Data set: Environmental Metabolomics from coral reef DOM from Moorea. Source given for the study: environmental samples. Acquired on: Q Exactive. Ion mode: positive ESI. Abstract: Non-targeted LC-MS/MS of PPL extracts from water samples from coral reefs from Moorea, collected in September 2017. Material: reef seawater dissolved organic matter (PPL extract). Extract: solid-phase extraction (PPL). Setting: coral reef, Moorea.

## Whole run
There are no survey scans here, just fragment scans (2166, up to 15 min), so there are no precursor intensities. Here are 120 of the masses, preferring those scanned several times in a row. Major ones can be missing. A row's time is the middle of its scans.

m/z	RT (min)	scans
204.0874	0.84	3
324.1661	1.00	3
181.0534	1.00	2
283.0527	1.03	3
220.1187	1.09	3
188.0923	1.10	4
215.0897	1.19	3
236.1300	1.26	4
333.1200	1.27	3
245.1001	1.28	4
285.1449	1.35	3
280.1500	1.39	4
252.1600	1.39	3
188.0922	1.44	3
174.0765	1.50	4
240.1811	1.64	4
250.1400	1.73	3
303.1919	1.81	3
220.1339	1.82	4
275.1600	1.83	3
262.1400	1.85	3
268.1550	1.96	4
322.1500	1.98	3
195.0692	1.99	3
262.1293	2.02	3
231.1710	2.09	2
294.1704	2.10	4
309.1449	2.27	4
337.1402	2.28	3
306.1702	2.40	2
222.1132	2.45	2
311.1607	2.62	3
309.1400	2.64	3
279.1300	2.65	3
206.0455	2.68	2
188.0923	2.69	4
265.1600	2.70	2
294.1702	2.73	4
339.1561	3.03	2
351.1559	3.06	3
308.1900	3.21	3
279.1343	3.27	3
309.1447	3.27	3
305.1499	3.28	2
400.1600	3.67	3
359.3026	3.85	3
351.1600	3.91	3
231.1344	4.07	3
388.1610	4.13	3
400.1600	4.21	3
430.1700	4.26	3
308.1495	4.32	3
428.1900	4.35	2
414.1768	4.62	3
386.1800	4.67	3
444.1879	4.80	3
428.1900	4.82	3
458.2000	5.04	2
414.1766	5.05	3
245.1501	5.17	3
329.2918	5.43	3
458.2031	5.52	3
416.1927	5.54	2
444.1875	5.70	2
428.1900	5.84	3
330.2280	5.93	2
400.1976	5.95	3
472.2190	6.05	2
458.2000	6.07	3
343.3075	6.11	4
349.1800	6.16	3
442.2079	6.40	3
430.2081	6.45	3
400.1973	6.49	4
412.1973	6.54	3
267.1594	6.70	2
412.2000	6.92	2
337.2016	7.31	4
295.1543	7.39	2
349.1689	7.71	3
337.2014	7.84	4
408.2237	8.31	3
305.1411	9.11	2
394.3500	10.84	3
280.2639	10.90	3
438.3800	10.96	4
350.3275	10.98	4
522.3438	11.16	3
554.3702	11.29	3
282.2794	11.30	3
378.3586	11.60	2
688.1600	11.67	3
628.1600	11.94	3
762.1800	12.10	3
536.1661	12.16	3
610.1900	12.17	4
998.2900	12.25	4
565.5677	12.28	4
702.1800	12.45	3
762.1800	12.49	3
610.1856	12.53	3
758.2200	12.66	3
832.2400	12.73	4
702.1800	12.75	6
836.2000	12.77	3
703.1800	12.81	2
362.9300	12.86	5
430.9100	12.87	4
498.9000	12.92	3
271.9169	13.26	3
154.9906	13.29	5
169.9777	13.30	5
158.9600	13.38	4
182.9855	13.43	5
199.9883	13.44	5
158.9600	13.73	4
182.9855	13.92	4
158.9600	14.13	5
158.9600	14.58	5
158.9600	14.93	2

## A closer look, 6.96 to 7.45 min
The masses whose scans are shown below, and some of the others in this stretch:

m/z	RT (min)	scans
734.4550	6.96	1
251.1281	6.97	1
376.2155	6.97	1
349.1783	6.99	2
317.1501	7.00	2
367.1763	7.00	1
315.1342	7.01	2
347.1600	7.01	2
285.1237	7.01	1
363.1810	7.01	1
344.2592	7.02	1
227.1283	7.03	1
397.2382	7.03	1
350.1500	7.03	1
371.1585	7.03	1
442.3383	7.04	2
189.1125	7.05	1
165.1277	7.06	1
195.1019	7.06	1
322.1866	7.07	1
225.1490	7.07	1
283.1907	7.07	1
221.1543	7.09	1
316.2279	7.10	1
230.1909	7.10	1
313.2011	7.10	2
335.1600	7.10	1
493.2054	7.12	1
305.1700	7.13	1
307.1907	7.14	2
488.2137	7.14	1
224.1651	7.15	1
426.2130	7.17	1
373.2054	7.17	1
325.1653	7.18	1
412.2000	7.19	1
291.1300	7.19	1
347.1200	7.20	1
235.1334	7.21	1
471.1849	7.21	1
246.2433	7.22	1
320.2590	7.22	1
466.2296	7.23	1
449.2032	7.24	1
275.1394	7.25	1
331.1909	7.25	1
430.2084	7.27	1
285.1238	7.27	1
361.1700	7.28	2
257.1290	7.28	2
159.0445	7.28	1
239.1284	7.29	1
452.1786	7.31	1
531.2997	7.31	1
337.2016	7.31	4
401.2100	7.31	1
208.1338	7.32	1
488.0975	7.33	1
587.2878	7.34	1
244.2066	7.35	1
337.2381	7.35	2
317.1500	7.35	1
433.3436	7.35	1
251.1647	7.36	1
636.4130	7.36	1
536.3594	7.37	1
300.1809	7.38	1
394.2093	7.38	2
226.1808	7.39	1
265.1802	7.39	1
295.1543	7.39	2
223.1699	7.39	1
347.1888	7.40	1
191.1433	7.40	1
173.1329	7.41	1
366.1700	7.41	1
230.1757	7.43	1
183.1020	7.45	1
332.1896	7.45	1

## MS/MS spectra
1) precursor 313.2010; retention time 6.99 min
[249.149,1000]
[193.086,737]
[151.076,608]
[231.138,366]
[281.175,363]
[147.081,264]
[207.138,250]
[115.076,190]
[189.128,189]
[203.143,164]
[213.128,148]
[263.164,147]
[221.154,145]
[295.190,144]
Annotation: Ion C17H29O5+, likely [M+H]+ of C17H28O5; structure open.
Possible structures for C17H28O5 [M+H]+ (probability): Arteether, CCOC1OC2OC3(C)CCC4C(C)CCC(C1C)C24OO3: 0.11; methyl 9-(2-methoxy-3,4-dimethyl-5-oxofuran-2-yl)nonanoate, COC(=O)CCCCCCCCC1(OC)OC(=O)C(C)=C1C: 0.10; not listed: 0.79
Annotated peaks: m/z 295.190 C17H27O4+ loss of H2O; m/z 281.175 C16H25O4+ loss of CH4O; m/z 263.164 C16H23O3+; m/z 249.149 C15H21O3+; m/z 231.138 C15H19O2+; m/z 221.154 C14H21O2+ loss of C3H8O3; m/z 213.128 C15H17O+; m/z 207.138 C13H19O2+ loss of C4H10O3; m/z 203.143 C14H19O+; m/z 151.076 C9H11O2+ loss of C8H18O3; m/z 147.081 C10H11O+; m/z 115.076 C6H11O2+ loss of C11H18O3

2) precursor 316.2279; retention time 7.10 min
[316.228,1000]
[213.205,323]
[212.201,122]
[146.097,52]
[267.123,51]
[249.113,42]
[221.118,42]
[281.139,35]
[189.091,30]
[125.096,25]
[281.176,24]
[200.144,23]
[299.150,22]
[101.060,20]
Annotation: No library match. No confident formula. Low-mass fragments fit 146.097 C10H12N+, 125.096 C8H13O+, 101.060 C5H9O2+.

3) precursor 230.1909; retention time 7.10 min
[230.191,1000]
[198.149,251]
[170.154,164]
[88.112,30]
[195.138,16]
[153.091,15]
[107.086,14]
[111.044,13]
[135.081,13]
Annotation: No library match. No confident formula. Low-mass fragments fit 107.086 C8H11+.

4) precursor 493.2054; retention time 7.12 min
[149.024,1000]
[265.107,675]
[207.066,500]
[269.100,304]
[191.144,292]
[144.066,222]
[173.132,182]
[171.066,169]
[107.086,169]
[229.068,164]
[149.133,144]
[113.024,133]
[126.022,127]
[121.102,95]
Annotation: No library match. No confident formula. Low-mass fragments fit 173.132 C13H17+, 149.133 C11H17+, 144.066 C6H10NO3+, 121.102 C9H13+, 113.024 C5H5O3+, 107.086 C8H11+.

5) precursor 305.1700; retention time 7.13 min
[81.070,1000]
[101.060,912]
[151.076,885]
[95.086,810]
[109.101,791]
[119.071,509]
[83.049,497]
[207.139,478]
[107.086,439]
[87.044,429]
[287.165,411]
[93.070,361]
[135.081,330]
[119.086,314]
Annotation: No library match. No confident formula. Low-mass fragments fit 135.081 C9H11O+, 119.086 C9H11+, 119.071 C5H11O3+, 109.101 C8H13+, 107.086 C8H11+, 101.060 C5H9O2+, 95.086 C7H11+, 93.070 C7H9+, 87.044 C4H7O2+, 83.049 C5H7O+, 81.070 C6H9+.

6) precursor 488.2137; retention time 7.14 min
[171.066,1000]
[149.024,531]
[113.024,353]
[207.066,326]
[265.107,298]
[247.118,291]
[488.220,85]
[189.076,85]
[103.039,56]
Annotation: Ion C22H34NO11+, likely [M+NH4]+ of C22H30O11; structure open. Likely class: Carboxylic acids and derivatives.
Annotated peaks: m/z 265.107 C14H17O5+; m/z 247.118 C11H19O6+; m/z 207.066 C11H11O4+; m/z 189.076 C8H13O5+; m/z 171.066 C8H11O4+; m/z 149.024 C8H5O3+; m/z 113.024 C5H5O3+; m/z 103.039 C4H7O3+

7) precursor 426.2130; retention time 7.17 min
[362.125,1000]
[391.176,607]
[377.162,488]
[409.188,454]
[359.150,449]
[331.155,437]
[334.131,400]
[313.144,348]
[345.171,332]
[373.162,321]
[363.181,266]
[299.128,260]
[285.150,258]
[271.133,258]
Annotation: Ion C21H32NO8+, likely [M+NH4]+ of C21H28O8; structure open.
Annotated peaks: m/z 391.176 C21H27O7+ loss of H2O + NH3; m/z 363.181 C20H27O6+ loss of CH5NO2; m/z 359.150 C20H23O6+; m/z 345.171 C20H25O5+; m/z 331.155 C19H23O5+; m/z 313.144 C19H21O4+; m/z 299.128 C18H19O4+; m/z 285.150 C18H21O3+

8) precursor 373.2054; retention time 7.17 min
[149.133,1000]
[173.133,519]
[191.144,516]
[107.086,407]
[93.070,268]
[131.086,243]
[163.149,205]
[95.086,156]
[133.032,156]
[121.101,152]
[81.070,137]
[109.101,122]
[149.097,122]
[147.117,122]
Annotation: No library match. Formula candidates: C19H33O5S+ 0.80. If C19H33O5S+: fragments: 191.144 C13H19O+, 173.133 C13H17+, 163.149 C12H19+, 149.133 C11H17+, 149.097 C10H13O+, 147.117 C11H15+, 133.032 C5H9O2S+, 131.086 C10H11+, 121.101 C9H13+, 109.101 C8H13+, 107.086 C8H11+, 95.086 C7H11+, 93.070 C7H9+, 81.070 C6H9+.

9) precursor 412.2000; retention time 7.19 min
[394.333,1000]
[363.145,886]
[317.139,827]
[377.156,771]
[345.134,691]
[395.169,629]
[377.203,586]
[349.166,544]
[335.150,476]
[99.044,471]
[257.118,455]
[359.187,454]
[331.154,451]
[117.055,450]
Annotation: Reads as metal adduct ion.

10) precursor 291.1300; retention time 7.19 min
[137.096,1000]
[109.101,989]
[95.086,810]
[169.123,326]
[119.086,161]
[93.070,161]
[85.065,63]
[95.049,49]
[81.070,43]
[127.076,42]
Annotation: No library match. No confident formula. Low-mass fragments fit 169.123 C10H17O2+, 137.096 C9H13O+, 119.086 C9H11+, 109.101 C8H13+, 95.086 C7H11+, 93.070 C7H9+, 85.065 C5H9O+.

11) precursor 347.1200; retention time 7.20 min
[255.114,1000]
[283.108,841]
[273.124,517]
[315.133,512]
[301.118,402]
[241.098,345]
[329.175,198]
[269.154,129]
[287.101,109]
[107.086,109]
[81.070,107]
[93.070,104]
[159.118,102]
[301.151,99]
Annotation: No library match. No confident formula. Low-mass fragments fit 107.086 C8H11+, 93.070 C7H9+, 81.070 C6H9+.

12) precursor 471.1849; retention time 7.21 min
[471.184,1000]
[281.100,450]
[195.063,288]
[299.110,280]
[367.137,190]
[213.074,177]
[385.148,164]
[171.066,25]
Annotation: [M+Na]+ of C20H32O11, probably CC(O)CC(=O)OC(C)CC(=O)OC(C)CC(=O)OC(C)CC(=O)OC(C)CC(=O)O.
Possible structures for C20H32O11 [M+Na]+ (probability): CC(O)CC(=O)OC(C)CC(=O)OC(C)CC(=O)OC(C)CC(=O)OC(C)CC(=O)O: 0.78; not listed: 0.22
Annotated peaks: m/z 471.184 C20H32NaO11+ (precursor); m/z 385.148 C16H26NaO9+ loss of C4H6O2; m/z 367.137 C16H24NaO8+ loss of C4H8O3; m/z 299.110 C12H20NaO7+ loss of C8H12O4; m/z 281.100 C12H18NaO6+ loss of C8H14O5; m/z 213.074 C8H14NaO5+; m/z 195.063 C8H12NaO4+; m/z 171.066 C8H11O4+

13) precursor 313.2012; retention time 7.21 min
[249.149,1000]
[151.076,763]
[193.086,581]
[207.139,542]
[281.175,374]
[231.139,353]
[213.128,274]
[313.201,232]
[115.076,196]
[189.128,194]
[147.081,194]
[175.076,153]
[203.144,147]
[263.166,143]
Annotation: Ion C17H29O5+, likely [M+H]+ of C17H28O5; structure open.
Possible structures for C17H28O5 [M+H]+ (probability): Arteether, CCOC1OC2OC3(C)CCC4C(C)CCC(C1C)C24OO3: 0.11; methyl 9-(2-methoxy-3,4-dimethyl-5-oxofuran-2-yl)nonanoate, COC(=O)CCCCCCCCC1(OC)OC(=O)C(C)=C1C: 0.10; not listed: 0.79
Annotated peaks: m/z 313.201 C17H29O5+ (precursor); m/z 281.175 C16H25O4+ loss of CH4O; m/z 263.166 C16H23O3+; m/z 249.149 C15H21O3+; m/z 231.139 C15H19O2+; m/z 213.128 C15H17O+; m/z 207.139 C13H19O2+ loss of C4H10O3; m/z 203.144 C14H19O+; m/z 151.076 C9H11O2+ loss of C8H18O3; m/z 147.081 C10H11O+; m/z 115.076 C6H11O2+ loss of C11H18O3

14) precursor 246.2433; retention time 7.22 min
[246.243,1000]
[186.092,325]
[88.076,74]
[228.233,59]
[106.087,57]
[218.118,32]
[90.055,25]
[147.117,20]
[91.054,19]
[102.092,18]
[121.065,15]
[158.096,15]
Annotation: Ion formula C14H32NO2+; adduct and structure open.

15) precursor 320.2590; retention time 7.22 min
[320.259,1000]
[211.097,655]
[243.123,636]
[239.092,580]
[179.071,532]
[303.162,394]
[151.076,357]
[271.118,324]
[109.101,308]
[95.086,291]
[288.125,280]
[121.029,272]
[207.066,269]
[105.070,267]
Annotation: Ion formula probably C20H34NO2+.

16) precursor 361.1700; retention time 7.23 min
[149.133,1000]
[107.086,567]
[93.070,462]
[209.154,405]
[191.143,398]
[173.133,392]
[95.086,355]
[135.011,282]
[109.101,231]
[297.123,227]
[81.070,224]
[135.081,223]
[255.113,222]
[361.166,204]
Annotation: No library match. Formula candidates: C18H25N4O2S+ 0.80. The first would be C18H24N4O2S as [M+H]+. If C18H25N4O2S+: fragments: 255.113 C15H15N2O2+, 209.154 C13H21O2+, 191.143 C13H19O+, 173.133 C13H17+, 149.133 C11H17+, 135.081 C9H11O+, 109.101 C8H13+, 107.086 C8H11+, 95.086 C7H11+, 93.070 C7H9+, 81.070 C6H9+.

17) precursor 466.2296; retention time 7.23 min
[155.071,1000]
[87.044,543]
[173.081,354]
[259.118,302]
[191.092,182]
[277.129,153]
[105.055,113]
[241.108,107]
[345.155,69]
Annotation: Elutes with scan 12, and the two masses fit one molecule, C20H32O11, as [M+Na]+ there and [M+NH4]+ here. [M+NH4]+ of C20H32O11, probably CC(O)CC(=O)OC(C)CC(=O)OC(C)CC(=O)OC(C)CC(=O)OC(C)CC(=O)O.
Possible structures for C20H32O11 [M+NH4]+ (probability): CC(O)CC(=O)OC(C)CC(=O)OC(C)CC(=O)OC(C)CC(=O)OC(C)CC(=O)O: 0.74; not listed: 0.26
Annotated peaks: m/z 345.155 C16H25O8+ loss of C4H11NO3; m/z 277.129 C12H21O7+ loss of C8H15NO4; m/z 259.118 C12H19O6+; m/z 241.108 C12H17O5+; m/z 191.092 C8H15O5+; m/z 173.081 C8H13O4+; m/z 155.071 C8H11O3+; m/z 105.055 C4H9O3+; m/z 87.044 C4H7O2+

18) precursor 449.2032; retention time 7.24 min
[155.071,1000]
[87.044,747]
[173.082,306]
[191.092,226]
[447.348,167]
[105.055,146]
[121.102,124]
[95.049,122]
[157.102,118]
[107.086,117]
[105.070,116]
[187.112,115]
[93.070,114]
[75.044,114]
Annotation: Elutes with scan 12, and the two masses fit one molecule, C20H32O11, as [M+Na]+ there and [M+H]+ here. Tentatively CC(O)CC(=O)OC(C)CC(=O)OC(C)CC(=O)OC(C)CC(=O)OC(C)CC(=O)O or a related isomer (C20H32O11, [M+H]+). Likely class: Carboxylic acids and derivatives.
Possible structures for C20H32O11 [M+H]+ (probability): CC(O)CC(=O)OC(C)CC(=O)OC(C)CC(=O)OC(C)CC(=O)OC(C)CC(=O)O: 0.31; not listed: 0.69
Annotated peaks: m/z 191.092 C8H15O5+; m/z 187.112 C13H15O+; m/z 173.082 C8H13O4+; m/z 157.102 C12H13+; m/z 155.071 C8H11O3+; m/z 121.102 C9H13+; m/z 107.086 C8H11+; m/z 105.070 C8H9+; m/z 105.055 C4H9O3+; m/z 95.049 C6H7O+; m/z 93.070 C7H9+; m/z 87.044 C4H7O2+; m/z 75.044 C3H7O2+

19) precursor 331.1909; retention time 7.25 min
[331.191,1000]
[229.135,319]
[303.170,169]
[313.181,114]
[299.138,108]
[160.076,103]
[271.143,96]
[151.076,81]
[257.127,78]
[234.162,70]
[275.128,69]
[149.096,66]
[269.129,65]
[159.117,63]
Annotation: Ion formula probably C20H27O4+.
Annotated peaks: m/z 331.191 C20H27O4+ (precursor); m/z 313.181 C20H25O3+ loss of H2O; m/z 275.128 C16H19O4+ loss of C4H8; m/z 234.162 C15H22O2+•; m/z 159.117 C12H15+ loss of C8H12O4; m/z 151.076 C9H11O2+ loss of C11H16O2; m/z 149.096 C10H13O+ loss of C10H14O3

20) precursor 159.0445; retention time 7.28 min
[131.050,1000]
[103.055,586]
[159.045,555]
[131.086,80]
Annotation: Ion formula C10H7O2+; adduct and structure open.
Annotated peaks: m/z 159.045 C10H7O2+ (precursor); m/z 131.050 C9H7O+ loss of CO; m/z 103.055 C8H7+ loss of C2O2

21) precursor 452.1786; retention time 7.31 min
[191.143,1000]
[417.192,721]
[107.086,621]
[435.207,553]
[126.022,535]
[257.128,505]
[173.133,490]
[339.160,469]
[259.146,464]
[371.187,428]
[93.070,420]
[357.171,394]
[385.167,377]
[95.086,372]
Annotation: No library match. No confident formula. Low-mass fragments fit 173.133 C13H17+, 107.086 C8H11+, 95.086 C7H11+, 93.070 C7H9+.

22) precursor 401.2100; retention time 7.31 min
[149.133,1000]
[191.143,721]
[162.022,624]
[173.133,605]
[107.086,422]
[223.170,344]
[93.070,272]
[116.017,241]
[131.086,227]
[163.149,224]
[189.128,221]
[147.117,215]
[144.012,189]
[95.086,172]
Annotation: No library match. Formula candidates: C19H33N2O5S+ 0.29. Low-mass fragments fit 173.133 C13H17+, 163.149 C12H19+, 149.133 C11H17+, 147.117 C11H15+, 131.086 C10H11+, 107.086 C8H11+, 95.086 C7H11+, 93.070 C7H9+.

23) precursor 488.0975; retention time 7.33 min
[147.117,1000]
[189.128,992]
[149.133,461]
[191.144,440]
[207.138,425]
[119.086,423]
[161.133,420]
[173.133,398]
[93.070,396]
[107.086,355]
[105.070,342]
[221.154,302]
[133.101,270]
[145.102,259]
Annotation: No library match. No confident formula. Low-mass fragments fit 173.133 C13H17+, 161.133 C12H17+, 149.133 C11H17+, 147.117 C11H15+, 145.102 C11H13+, 133.101 C10H13+, 119.086 C9H11+, 107.086 C8H11+, 105.070 C8H9+, 93.070 C7H9+.

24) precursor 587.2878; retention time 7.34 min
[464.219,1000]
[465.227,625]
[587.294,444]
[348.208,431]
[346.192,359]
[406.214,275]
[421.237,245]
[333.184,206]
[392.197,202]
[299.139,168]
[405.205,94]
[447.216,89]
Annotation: Ion C33H39N4O6+, likely [M+H]+ of C33H38N4O6; structure open.
Possible structures for C33H38N4O6 [M+H]+ (probability): C=CC1=C(C)C(Cc2[nH]c(C=c3[nH]c(=CC4=NC(=O)C(C)C4=CC)c(C)c3CCC(=O)O)c(CCC(=O)O)c2C)NC1=O: 0.46; not listed: 0.54
Annotated peaks: m/z 587.294 C33H39N4O6+ (precursor); m/z 465.227 C28H33O6+ loss of C5H6N4; m/z 464.219 C26H30N3O5+ loss of C7H9NO; m/z 421.237 C27H33O4+ loss of C6H6N4O2; m/z 406.214 C24H28N3O3+ loss of C9H11NO3; m/z 392.197 C23H26N3O3+ loss of C10H13NO3; m/z 348.208 C22H26N3O+; m/z 346.192 C22H24N3O+; m/z 333.184 C21H23N3O+•; m/z 299.139 C17H19N2O3+

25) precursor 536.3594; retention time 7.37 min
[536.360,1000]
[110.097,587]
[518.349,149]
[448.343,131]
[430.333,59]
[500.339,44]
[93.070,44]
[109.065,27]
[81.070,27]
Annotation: Ion formula C30H50NO7+; adduct and structure open.
Annotated peaks: m/z 536.360 C30H50NO7+ (precursor); m/z 518.349 C30H48NO6+ loss of H2O; m/z 500.339 C30H46NO5+ loss of 2 H2O; m/z 448.343 C27H46NO4+ loss of C3H4O3; m/z 430.333 C27H44NO3+ loss of C3H6O4; m/z 110.097 C7H12N+; m/z 109.065 C7H9O+; m/z 93.070 C7H9+; m/z 81.070 C6H9+

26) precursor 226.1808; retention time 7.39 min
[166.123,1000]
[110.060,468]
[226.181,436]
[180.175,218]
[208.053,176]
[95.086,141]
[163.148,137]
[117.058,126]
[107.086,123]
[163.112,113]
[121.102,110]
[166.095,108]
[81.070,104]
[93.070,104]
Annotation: Ion formula C13H24NO2+; adduct and structure open.
Annotated peaks: m/z 226.181 C13H24NO2+ (precursor); m/z 180.175 C12H22N+ loss of CH2O2; m/z 166.123 C10H16NO+ loss of C3H8O; m/z 163.148 C12H19+ loss of CH5NO2; m/z 163.112 C11H15O+; m/z 121.102 C9H13+ loss of C4H11NO2; m/z 110.060 C6H8NO+ loss of C7H16O; m/z 107.086 C8H11+ loss of C5H13NO2; m/z 95.086 C7H11+ loss of C6H13NO2; m/z 93.070 C7H9+ loss of C6H15NO2; m/z 81.070 C6H9+ loss of C7H15NO2

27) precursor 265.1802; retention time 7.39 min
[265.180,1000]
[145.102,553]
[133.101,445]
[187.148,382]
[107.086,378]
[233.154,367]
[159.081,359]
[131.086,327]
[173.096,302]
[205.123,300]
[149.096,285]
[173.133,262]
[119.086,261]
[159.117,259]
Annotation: Ion formula C16H25O3+; adduct and structure open.
Annotated peaks: m/z 265.180 C16H25O3+ (precursor); m/z 233.154 C15H21O2+ loss of CH4O; m/z 205.123 C13H17O2+ loss of C3H8O; m/z 187.148 C14H19+ loss of C2H6O3; m/z 173.133 C13H17+ loss of C3H8O3; m/z 159.117 C12H15+ loss of C4H10O3; m/z 149.096 C10H13O+ loss of C6H12O2; m/z 145.102 C11H13+ loss of C5H12O3; m/z 133.101 C10H13+ loss of C6H12O3; m/z 131.086 C10H11+ loss of C6H14O3; m/z 119.086 C9H11+ loss of C7H14O3; m/z 107.086 C8H11+ loss of C8H14O3

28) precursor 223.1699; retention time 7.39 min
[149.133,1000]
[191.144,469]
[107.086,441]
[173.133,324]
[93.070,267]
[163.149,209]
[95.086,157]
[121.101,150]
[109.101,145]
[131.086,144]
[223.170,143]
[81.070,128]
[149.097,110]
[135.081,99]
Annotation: Ion formula C14H23O2+; adduct and structure open.
Annotated peaks: m/z 223.170 C14H23O2+ (precursor); m/z 191.144 C13H19O+ loss of CH4O; m/z 173.133 C13H17+; m/z 163.149 C12H19+ loss of C2H4O2; m/z 149.133 C11H17+ loss of C3H6O2; m/z 149.097 C10H13O+ loss of C4H10O; m/z 135.081 C9H11O+ loss of C5H12O; m/z 121.101 C9H13+ loss of C5H10O2; m/z 109.101 C8H13+ loss of C6H10O2; m/z 107.086 C8H11+ loss of C6H12O2; m/z 95.086 C7H11+ loss of C7H12O2; m/z 93.070 C7H9+ loss of C7H14O2; m/z 81.070 C6H9+ loss of C8H14O2

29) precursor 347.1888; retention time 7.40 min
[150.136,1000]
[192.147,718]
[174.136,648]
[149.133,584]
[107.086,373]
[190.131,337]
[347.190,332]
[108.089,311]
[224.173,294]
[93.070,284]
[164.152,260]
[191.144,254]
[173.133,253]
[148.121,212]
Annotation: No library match. No confident formula. Low-mass fragments fit 173.133 C13H17+, 149.133 C11H17+, 107.086 C8H11+, 93.070 C7H9+.

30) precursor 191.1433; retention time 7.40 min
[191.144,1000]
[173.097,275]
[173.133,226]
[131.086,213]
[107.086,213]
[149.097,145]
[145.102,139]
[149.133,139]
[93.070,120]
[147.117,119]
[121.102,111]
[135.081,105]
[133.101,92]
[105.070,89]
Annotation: Ion formula C13H19O+; adduct and structure open.
Annotated peaks: m/z 191.144 C13H19O+ (precursor); m/z 173.133 C13H17+ loss of H2O; m/z 149.133 C11H17+ loss of C2H2O; m/z 149.097 C10H13O+ loss of C3H6; m/z 147.117 C11H15+ loss of C2H4O; m/z 145.102 C11H13+ loss of C2H6O; m/z 135.081 C9H11O+ loss of C4H8; m/z 133.101 C10H13+ loss of C3H6O; m/z 131.086 C10H11+ loss of C3H8O; m/z 121.102 C9H13+ loss of C4H6O; m/z 107.086 C8H11+ loss of C5H8O; m/z 105.070 C8H9+ loss of C5H10O; m/z 93.070 C7H9+ loss of C6H10O

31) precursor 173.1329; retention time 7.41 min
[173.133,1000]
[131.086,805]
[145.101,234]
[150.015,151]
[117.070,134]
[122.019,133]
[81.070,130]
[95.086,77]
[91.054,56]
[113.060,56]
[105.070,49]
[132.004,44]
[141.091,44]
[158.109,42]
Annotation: Ion formula C13H17+; adduct and structure open.
Annotated peaks: m/z 173.133 C13H17+ (precursor); m/z 145.101 C11H13+ loss of C2H4; m/z 131.086 C10H11+ loss of C3H6; m/z 117.070 C9H9+ loss of C4H8; m/z 105.070 C8H9+ loss of C5H8; m/z 95.086 C7H11+ loss of C6H6; m/z 91.054 C7H7+ loss of C6H10; m/z 81.070 C6H9+ loss of C7H8

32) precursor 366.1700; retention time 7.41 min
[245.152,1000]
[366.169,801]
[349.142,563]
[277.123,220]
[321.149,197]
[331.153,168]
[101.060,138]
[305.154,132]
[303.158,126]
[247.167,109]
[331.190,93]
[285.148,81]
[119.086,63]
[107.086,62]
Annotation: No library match. No confident formula. Precursor loses NH3 to 349.142, CH3NO to 321.149. Low-mass fragments fit 119.086 C9H11+, 107.086 C8H11+, 101.060 C5H9O2+.

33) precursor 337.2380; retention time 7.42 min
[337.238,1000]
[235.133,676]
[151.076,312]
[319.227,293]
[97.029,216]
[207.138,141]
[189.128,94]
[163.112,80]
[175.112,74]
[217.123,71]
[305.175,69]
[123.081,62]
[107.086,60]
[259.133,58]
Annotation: Ion formula C20H33O4+; adduct and structure open.
Annotated peaks: m/z 337.238 C20H33O4+ (precursor); m/z 319.227 C20H31O3+ loss of H2O; m/z 235.133 C14H19O3+ loss of C6H14O; m/z 207.138 C13H19O2+ loss of C7H14O2; m/z 189.128 C13H17O+ loss of C7H16O3; m/z 175.112 C12H15O+ loss of C8H18O3; m/z 163.112 C11H15O+ loss of C9H18O3; m/z 151.076 C9H11O2+ loss of C11H22O2; m/z 123.081 C8H11O+; m/z 107.086 C8H11+; m/z 97.029 C5H5O2+

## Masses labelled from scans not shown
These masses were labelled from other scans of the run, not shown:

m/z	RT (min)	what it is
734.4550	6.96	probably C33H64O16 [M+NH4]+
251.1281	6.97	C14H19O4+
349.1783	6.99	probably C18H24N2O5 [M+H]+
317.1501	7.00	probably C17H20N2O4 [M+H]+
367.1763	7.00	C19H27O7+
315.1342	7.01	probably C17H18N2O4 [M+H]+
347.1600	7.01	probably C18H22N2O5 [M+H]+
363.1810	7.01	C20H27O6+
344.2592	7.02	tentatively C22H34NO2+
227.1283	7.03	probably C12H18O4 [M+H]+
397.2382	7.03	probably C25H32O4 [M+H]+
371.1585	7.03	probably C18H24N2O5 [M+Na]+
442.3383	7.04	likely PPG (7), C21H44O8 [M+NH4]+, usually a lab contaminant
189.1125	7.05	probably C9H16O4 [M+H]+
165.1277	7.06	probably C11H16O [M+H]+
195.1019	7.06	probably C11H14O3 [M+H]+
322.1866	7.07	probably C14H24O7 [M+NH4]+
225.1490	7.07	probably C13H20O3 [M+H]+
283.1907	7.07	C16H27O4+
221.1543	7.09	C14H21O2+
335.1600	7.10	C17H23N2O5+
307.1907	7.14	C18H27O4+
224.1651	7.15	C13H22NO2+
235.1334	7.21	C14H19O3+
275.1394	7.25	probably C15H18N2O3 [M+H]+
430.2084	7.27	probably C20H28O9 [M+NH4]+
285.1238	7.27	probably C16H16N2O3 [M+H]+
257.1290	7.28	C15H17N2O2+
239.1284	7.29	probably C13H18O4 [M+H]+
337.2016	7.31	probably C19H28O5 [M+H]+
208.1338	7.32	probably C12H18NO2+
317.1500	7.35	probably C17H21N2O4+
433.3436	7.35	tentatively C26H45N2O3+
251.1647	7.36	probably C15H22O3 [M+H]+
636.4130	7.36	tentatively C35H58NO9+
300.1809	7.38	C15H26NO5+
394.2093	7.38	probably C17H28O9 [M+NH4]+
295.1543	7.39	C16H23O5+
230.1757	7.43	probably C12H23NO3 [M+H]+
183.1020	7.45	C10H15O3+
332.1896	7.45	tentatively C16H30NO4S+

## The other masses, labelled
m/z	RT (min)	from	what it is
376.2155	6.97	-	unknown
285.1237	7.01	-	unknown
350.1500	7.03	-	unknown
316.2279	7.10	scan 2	unknown
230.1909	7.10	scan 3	unknown
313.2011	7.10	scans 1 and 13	probably C17H28O5 [M+H]+
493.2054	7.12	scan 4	unknown
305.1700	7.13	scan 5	unknown
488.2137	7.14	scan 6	probably C22H30O11 [M+NH4]+
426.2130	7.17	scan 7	probably C21H28O8 [M+NH4]+
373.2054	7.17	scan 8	unknown
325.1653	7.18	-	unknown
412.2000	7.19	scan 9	probably a metal adduct ion
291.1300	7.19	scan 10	unknown
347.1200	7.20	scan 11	unknown
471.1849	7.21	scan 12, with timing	probably [M+Na]+ of the molecule that gives 466.2296 (C20H32O11)
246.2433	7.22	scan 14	probably C14H32NO2+
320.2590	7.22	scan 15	tentatively C20H34NO2+
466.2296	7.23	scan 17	likely CC(O)CC(=O)OC(C)CC(=O)OC(C)CC(=O)OC(C)CC(=O)OC(C)CC(=O)O, C20H32O11 [M+NH4]+
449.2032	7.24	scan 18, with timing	probably [M+H]+ of the molecule that gives 466.2296 (C20H32O11)
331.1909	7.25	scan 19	tentatively C20H27O4+
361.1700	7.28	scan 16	unknown
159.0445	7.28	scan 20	C10H7O2+
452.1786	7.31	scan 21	unknown
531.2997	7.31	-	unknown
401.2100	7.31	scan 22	unknown
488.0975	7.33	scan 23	unknown
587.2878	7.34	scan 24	probably C33H38N4O6 [M+H]+
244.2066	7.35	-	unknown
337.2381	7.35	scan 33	C20H33O4+
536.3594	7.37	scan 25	C30H50NO7+
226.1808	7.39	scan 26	C13H24NO2+
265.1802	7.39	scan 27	C16H25O3+
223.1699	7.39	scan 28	C14H23O2+
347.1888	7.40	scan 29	unknown
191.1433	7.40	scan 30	C13H19O+
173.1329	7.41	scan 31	C13H17+
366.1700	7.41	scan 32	unknown

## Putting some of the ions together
- At 7.23 min, 3 masses probably come from one molecule, likely CC(O)CC(=O)OC(C)CC(=O)OC(C)CC(=O)OC(C)CC(=O)OC(C)CC(=O)O (C20H32O11): 466.2296 [M+NH4]+, 449.2032 [M+H]+ and 471.1849 [M+Na]+.